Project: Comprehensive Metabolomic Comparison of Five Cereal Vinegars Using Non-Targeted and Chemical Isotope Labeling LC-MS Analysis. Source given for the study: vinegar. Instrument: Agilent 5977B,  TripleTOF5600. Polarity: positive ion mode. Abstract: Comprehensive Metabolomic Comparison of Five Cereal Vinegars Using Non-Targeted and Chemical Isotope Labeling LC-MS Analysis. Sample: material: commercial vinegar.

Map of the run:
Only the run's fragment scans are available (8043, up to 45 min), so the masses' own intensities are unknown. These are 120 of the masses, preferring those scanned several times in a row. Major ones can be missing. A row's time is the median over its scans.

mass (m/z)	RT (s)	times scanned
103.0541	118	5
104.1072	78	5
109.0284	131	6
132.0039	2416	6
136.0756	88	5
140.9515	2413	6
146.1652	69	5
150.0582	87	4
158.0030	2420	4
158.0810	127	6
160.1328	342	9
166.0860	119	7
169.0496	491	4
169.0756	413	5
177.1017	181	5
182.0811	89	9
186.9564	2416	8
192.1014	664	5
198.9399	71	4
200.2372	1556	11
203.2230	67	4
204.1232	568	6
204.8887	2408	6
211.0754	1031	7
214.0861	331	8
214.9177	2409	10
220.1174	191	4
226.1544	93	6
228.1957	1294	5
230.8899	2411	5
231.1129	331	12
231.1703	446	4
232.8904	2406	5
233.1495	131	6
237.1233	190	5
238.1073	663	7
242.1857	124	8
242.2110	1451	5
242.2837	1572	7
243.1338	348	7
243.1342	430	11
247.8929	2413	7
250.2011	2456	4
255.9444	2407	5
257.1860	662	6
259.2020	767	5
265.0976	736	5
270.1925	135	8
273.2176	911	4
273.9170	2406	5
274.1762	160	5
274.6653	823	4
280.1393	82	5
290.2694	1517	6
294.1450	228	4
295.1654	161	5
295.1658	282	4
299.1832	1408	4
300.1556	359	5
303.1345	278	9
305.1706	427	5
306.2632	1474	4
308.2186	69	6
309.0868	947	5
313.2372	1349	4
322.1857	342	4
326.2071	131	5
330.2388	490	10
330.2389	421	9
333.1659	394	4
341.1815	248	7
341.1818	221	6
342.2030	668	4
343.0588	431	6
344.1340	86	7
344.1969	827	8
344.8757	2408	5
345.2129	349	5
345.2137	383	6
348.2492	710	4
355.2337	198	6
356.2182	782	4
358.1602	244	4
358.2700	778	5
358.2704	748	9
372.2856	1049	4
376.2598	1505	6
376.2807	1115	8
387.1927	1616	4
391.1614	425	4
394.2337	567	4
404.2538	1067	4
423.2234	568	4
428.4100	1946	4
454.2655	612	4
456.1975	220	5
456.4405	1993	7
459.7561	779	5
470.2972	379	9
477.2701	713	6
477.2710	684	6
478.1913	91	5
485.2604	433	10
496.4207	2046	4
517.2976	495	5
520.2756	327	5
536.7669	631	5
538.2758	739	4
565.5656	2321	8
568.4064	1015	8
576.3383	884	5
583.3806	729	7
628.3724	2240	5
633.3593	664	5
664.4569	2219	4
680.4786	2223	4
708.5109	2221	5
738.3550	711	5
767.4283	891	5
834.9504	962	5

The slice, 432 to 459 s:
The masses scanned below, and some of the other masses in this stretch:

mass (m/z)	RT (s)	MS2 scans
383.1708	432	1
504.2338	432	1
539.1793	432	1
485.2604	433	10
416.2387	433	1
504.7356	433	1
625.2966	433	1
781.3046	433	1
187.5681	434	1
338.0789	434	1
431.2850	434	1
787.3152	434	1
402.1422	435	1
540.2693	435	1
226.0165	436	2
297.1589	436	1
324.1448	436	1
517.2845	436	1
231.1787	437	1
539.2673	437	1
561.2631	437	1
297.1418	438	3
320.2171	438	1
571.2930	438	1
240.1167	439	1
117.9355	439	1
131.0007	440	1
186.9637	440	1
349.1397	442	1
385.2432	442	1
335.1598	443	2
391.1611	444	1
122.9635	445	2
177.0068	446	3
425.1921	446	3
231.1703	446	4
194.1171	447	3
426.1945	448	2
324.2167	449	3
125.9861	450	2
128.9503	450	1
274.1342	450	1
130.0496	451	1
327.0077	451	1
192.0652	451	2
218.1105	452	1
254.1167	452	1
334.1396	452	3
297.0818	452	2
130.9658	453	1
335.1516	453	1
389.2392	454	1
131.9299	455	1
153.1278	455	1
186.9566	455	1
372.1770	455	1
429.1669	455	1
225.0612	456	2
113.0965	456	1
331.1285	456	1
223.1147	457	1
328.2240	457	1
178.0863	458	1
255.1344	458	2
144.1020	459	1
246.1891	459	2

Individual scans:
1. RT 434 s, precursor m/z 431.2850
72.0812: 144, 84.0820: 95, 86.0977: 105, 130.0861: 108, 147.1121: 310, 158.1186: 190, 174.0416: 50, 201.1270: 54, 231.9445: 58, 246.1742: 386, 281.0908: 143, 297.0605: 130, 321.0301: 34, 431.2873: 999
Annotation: Tentative composition C20H39N4O6+. This scan alone may not settle the call.

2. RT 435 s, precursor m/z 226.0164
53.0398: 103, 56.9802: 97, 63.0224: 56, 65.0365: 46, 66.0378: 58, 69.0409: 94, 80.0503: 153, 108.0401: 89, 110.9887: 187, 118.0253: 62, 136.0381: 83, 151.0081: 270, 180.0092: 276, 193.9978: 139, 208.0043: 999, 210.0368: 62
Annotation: Tentative composition C9H8NO4S+. This scan alone may not settle the call.

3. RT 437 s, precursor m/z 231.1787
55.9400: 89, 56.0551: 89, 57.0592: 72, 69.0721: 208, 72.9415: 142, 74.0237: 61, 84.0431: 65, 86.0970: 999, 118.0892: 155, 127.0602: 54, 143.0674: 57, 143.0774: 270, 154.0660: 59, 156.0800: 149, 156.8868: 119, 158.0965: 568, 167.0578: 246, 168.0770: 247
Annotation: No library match. Formula: undetermined.

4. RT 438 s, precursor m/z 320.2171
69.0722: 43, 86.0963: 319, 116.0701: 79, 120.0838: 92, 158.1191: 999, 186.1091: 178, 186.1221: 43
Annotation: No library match. Formula: undetermined. Fragments with one fitting formula: 116.0701 C5H10NO2+, 86.0963 C5H12N+. Often a marker: 86.0963 (leucine or isoleucine immonium); isomers are possible.

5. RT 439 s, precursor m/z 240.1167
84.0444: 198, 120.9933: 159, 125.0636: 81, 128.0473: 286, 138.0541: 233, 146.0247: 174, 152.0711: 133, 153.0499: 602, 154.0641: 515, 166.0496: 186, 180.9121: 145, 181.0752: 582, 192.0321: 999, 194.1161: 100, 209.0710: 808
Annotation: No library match. Formula: undetermined. Fragments with one fitting formula: 84.0444 C4H6NO+. Often a marker: 84.0444 (glutamate or glutamine fragment); isomers are possible.

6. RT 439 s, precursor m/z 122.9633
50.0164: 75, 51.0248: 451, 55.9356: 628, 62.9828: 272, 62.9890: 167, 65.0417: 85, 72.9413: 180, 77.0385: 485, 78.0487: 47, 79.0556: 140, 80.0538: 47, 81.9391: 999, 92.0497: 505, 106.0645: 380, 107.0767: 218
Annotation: Reads as inorganic or metal-containing ion.

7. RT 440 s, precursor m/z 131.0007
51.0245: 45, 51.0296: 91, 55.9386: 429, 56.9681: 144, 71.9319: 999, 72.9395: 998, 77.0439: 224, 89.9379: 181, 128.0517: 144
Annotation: Reads as inorganic or metal-containing ion.

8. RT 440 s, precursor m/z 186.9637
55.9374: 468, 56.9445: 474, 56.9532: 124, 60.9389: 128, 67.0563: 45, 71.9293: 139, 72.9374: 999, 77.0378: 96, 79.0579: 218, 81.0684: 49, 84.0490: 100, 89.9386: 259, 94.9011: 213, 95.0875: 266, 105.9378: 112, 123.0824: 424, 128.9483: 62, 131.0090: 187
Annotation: Reads as inorganic or metal-containing ion.

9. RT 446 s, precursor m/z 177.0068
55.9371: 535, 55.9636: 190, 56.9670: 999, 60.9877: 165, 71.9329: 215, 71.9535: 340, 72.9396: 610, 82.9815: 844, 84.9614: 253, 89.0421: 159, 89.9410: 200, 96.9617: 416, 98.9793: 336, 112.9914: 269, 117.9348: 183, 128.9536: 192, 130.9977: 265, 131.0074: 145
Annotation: Reads as inorganic or metal-containing ion.

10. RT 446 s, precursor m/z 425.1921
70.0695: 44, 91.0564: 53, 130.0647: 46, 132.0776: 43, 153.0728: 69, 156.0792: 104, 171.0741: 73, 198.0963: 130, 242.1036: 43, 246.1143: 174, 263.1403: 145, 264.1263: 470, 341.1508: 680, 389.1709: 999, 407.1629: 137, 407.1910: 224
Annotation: Ion C20H29N2O8+, likely [M+H]+ of C20H28N2O8; structure open. Class: Carboxylic acids and derivatives.
Candidates for C20H28N2O8 [M+H]+, with the chance of each:
  O=C(CNC(Cc1ccccc1)C(=O)N1CCCC1C(=O)O)C(O)C(O)C(O)CO (in silico) 0.13
  O=C(O)C1CCCN1C(=O)C(Cc1ccccc1)NCC1(O)OC(CO)C(O)C1O (in silico) 0.04
  not listed 0.83
Peak formulas, by exact mass:
  130.0647 C9H8N+
  242.1036 C11H16NO5+ (C9H13NO3 lost)
  246.1143 C14H16NO3+ (C6H13NO5 lost)
  263.1403 C14H19N2O3+ (C6H10O5 lost)
  264.1263 C17H16N2O+•
  341.1508 C19H21N2O4+
  389.1709 C20H25N2O6+ (2 H2O lost)

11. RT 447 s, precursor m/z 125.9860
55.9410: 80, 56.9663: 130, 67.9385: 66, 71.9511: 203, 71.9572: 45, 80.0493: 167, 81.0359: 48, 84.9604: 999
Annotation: Reads as inorganic or metal-containing ion.

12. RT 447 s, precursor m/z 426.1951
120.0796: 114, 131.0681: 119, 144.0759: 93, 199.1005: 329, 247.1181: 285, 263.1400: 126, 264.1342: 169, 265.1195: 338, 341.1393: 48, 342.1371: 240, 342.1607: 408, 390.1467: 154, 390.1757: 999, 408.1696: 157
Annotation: Ion formula C20H29N2O8+; adduct and structure open. The selected precursor is its M+1 isotope peak.

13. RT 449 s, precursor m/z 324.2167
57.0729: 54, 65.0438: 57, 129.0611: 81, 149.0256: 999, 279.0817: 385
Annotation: Ion formula C18H30NO4+; adduct and structure open.

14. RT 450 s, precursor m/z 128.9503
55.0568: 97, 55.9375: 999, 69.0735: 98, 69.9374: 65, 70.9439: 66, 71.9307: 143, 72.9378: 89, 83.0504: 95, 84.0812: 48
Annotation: Reads as inorganic or metal-containing ion.

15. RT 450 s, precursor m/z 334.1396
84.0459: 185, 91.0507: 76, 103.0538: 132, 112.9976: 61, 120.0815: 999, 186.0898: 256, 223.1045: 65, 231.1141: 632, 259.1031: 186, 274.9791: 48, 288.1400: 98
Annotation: Ion formula C16H20N3O5+; adduct and structure open. Class: Polypeptides.
Peak formulas, by exact mass:
  91.0507 C2H7N2O2+
  103.0538 C8H7+
  112.9976 C3HN2O3+
  120.0815 C8H10N+
  231.1141 C13H15N2O2+ (C3H5NO3 lost)

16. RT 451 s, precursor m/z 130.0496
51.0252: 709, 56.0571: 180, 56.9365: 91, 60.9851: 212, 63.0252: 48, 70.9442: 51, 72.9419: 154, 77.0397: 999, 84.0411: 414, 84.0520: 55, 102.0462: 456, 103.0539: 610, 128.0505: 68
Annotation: Ion formula C5H8NO3+; adduct and structure open. Some main peaks are unassigned, so the spectrum may be mixed.

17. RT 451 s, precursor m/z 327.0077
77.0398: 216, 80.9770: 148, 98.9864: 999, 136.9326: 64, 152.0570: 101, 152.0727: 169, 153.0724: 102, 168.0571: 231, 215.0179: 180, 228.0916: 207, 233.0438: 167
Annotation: Tentative composition C9H19Cl3O4P+. This scan alone may not settle the call. Some main peaks are unassigned, so the spectrum may be mixed.

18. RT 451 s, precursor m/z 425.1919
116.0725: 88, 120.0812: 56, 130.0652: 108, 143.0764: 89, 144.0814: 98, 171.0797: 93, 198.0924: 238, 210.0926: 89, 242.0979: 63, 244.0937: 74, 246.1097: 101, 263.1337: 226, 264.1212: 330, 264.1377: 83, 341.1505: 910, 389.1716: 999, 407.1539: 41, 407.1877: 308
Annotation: Ion C20H29N2O8+, likely [M+H]+ of C20H28N2O8; structure open. Class: Carboxylic acids and derivatives.
Candidates for C20H28N2O8 [M+H]+, with the chance of each:
  O=C(CNC(Cc1ccccc1)C(=O)N1CCCC1C(=O)O)C(O)C(O)C(O)CO (in silico) 0.13
  O=C(O)C1CCCN1C(=O)C(Cc1ccccc1)NCC1(O)OC(CO)C(O)C1O (in silico) 0.04
  not listed 0.83
Peak formulas, by exact mass:
  120.0812 C8H10N+
  130.0652 C9H8N+
  144.0814 C10H10N+
  171.0797 C12H11O+
  198.0924 C13H12NO+
  210.0926 C14H12NO+
  341.1505 C19H21N2O4+
  389.1716 C20H25N2O6+ (2 H2O lost)

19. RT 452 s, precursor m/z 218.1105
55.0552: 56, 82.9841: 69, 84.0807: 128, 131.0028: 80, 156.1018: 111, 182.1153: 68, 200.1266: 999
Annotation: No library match. Formula: undetermined.

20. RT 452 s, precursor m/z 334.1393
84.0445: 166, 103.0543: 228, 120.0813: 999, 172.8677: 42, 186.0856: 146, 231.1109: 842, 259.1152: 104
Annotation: Ion formula C16H20N3O5+; adduct and structure open. Class: Polypeptides.
Peak formulas, by exact mass:
  84.0445 C4H6NO+
  103.0543 C8H7+
  120.0813 C8H10N+

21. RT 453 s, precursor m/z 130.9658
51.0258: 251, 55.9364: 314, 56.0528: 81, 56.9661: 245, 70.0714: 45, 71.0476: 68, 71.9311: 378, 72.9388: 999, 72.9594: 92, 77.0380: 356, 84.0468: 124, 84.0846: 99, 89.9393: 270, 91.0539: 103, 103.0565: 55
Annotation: Reads as inorganic or metal-containing ion.

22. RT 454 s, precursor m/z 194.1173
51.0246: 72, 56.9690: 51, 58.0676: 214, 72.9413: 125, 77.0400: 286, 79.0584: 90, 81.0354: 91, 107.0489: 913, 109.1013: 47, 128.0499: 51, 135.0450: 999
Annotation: Ion formula C11H16NO2+; adduct and structure open.
Peak formulas, by exact mass:
  107.0489 C7H7O+ (C4H9NO lost)
  109.1013 C8H13+ (C3H3NO2 lost)
  128.0499 C9H6N+
  135.0450 C8H7O2+ (C3H9N lost)

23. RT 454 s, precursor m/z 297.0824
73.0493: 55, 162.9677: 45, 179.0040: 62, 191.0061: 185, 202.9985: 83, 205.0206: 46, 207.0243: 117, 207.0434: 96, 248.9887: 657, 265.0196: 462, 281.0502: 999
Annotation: Reads as siloxane background ion.

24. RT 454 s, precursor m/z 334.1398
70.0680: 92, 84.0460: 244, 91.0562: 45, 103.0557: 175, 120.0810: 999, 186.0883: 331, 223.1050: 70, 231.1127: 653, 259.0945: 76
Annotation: Ion formula C16H20N3O5+; adduct and structure open. Class: Polypeptides.
Peak formulas, by exact mass:
  120.0810 C8H10N+
  186.0883 C7H12N3O3+ (C9H8O2 lost)
  231.1127 C13H15N2O2+ (C3H5NO3 lost)

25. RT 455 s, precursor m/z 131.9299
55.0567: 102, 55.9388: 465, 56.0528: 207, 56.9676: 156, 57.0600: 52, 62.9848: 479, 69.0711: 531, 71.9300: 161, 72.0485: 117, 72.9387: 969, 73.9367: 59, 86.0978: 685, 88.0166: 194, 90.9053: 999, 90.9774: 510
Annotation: Reads as inorganic or metal-containing ion.

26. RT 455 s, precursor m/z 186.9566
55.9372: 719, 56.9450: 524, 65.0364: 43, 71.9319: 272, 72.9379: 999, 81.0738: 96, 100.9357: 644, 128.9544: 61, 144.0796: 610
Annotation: Reads as inorganic or metal-containing ion.

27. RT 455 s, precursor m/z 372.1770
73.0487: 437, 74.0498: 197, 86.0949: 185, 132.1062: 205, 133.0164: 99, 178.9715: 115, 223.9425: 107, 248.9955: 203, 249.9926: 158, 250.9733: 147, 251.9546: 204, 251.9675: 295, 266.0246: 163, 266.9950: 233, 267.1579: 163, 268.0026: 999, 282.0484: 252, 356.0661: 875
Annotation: Ion formula C16H26N3O7+; adduct and structure open. This scan alone may not settle the call. Some main peaks are unassigned, so the spectrum may be mixed.

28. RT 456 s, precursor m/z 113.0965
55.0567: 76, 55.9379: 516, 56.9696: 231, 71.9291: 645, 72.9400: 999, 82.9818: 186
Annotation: Reads as inorganic or metal-containing ion.

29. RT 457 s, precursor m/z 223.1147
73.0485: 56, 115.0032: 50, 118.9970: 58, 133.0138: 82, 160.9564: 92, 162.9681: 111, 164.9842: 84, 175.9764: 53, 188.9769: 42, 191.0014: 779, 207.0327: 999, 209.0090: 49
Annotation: Reads as siloxane background ion.

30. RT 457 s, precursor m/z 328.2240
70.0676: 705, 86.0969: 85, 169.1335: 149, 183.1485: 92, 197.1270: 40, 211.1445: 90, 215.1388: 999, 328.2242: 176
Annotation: Ion C16H30N3O4+, likely [M+H]+ of C16H29N3O4; structure open.
Candidates for C16H29N3O4 [M+H]+, with the chance of each:
  Ile-Pro-Val, CCC(C)C(N)C(=O)N1CCCC1C(=O)NC(C(=O)O)C(C)C 0.28
  Leu-Pro-Val, CC(C)CC(N)C(=O)N1CCCC1C(=O)NC(C(=O)O)C(C)C 0.10
  CCC(C)C(NC(=O)C1CCCN1C(=O)C(N)C(C)C)C(=O)O 0.03
  not listed 0.59
Peak formulas, by exact mass:
  86.0969 C5H12N+
  169.1335 C9H17N2O+ (C7H13NO3 lost)
  211.1445 C11H19N2O2+ (C5H11NO2 lost)
  215.1388 C10H19N2O3+ (C6H11NO lost)
  328.2242 C16H30N3O4+ (precursor)

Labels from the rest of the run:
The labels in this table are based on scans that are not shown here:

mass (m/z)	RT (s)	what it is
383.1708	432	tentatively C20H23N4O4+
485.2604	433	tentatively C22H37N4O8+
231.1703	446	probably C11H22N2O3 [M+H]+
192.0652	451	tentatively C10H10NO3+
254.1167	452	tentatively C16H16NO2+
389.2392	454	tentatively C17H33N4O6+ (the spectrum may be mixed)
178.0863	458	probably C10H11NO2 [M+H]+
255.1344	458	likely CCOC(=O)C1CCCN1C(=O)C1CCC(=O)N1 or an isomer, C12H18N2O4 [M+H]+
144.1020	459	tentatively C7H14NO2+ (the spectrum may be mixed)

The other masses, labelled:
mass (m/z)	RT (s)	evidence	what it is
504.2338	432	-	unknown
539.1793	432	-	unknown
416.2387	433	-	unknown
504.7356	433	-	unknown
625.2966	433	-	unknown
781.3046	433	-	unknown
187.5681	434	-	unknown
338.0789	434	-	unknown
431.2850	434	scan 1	tentatively C20H39N4O6+
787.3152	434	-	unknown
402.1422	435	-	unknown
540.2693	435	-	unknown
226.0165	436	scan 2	tentatively C9H8NO4S+
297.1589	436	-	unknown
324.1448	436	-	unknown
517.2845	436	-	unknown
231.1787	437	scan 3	unknown
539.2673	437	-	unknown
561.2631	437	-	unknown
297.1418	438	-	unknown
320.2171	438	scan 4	unknown
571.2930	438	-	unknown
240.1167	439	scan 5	unknown
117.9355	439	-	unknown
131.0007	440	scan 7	probably an inorganic or metal-containing ion
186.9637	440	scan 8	probably an inorganic or metal-containing ion
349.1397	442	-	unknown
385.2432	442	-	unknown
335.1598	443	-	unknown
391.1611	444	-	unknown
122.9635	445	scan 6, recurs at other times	probably an inorganic or metal-containing ion (perhaps background, or a peak's tail)
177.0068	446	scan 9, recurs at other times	probably an inorganic or metal-containing ion (perhaps background, or a peak's tail)
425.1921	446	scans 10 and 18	probably C20H28N2O8 [M+H]+
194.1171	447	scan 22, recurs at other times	C11H16NO2+ (perhaps background, or a peak's tail)
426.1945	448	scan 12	perhaps an isotope peak of C20H29N2O8+
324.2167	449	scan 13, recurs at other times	probably C18H30NO4+ (perhaps background, or a peak's tail)
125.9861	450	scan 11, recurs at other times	probably an inorganic or metal-containing ion (perhaps background, or a peak's tail)
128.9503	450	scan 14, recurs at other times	probably an inorganic or metal-containing ion (perhaps background, or a peak's tail)
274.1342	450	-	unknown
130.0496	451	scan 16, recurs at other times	probably C5H8NO3+ (the spectrum may be mixed) (perhaps background, or a peak's tail)
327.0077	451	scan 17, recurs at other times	tentatively C9H19Cl3O4P+ (the spectrum may be mixed) (perhaps background, or a peak's tail)
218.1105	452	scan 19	unknown
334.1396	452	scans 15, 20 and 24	C16H20N3O5+
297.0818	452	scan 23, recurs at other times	probably a siloxane background ion (perhaps background, or a peak's tail)
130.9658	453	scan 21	probably an inorganic or metal-containing ion
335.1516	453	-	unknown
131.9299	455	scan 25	probably an inorganic or metal-containing ion
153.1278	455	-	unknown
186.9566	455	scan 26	probably an inorganic or metal-containing ion
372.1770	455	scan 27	probably C16H26N3O7+ (the spectrum may be mixed)
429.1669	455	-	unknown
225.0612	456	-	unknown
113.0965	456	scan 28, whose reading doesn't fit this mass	unknown
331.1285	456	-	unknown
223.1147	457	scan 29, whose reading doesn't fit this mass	unknown
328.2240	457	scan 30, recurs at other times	probably C16H29N3O4 [M+H]+ (perhaps background, or a peak's tail)
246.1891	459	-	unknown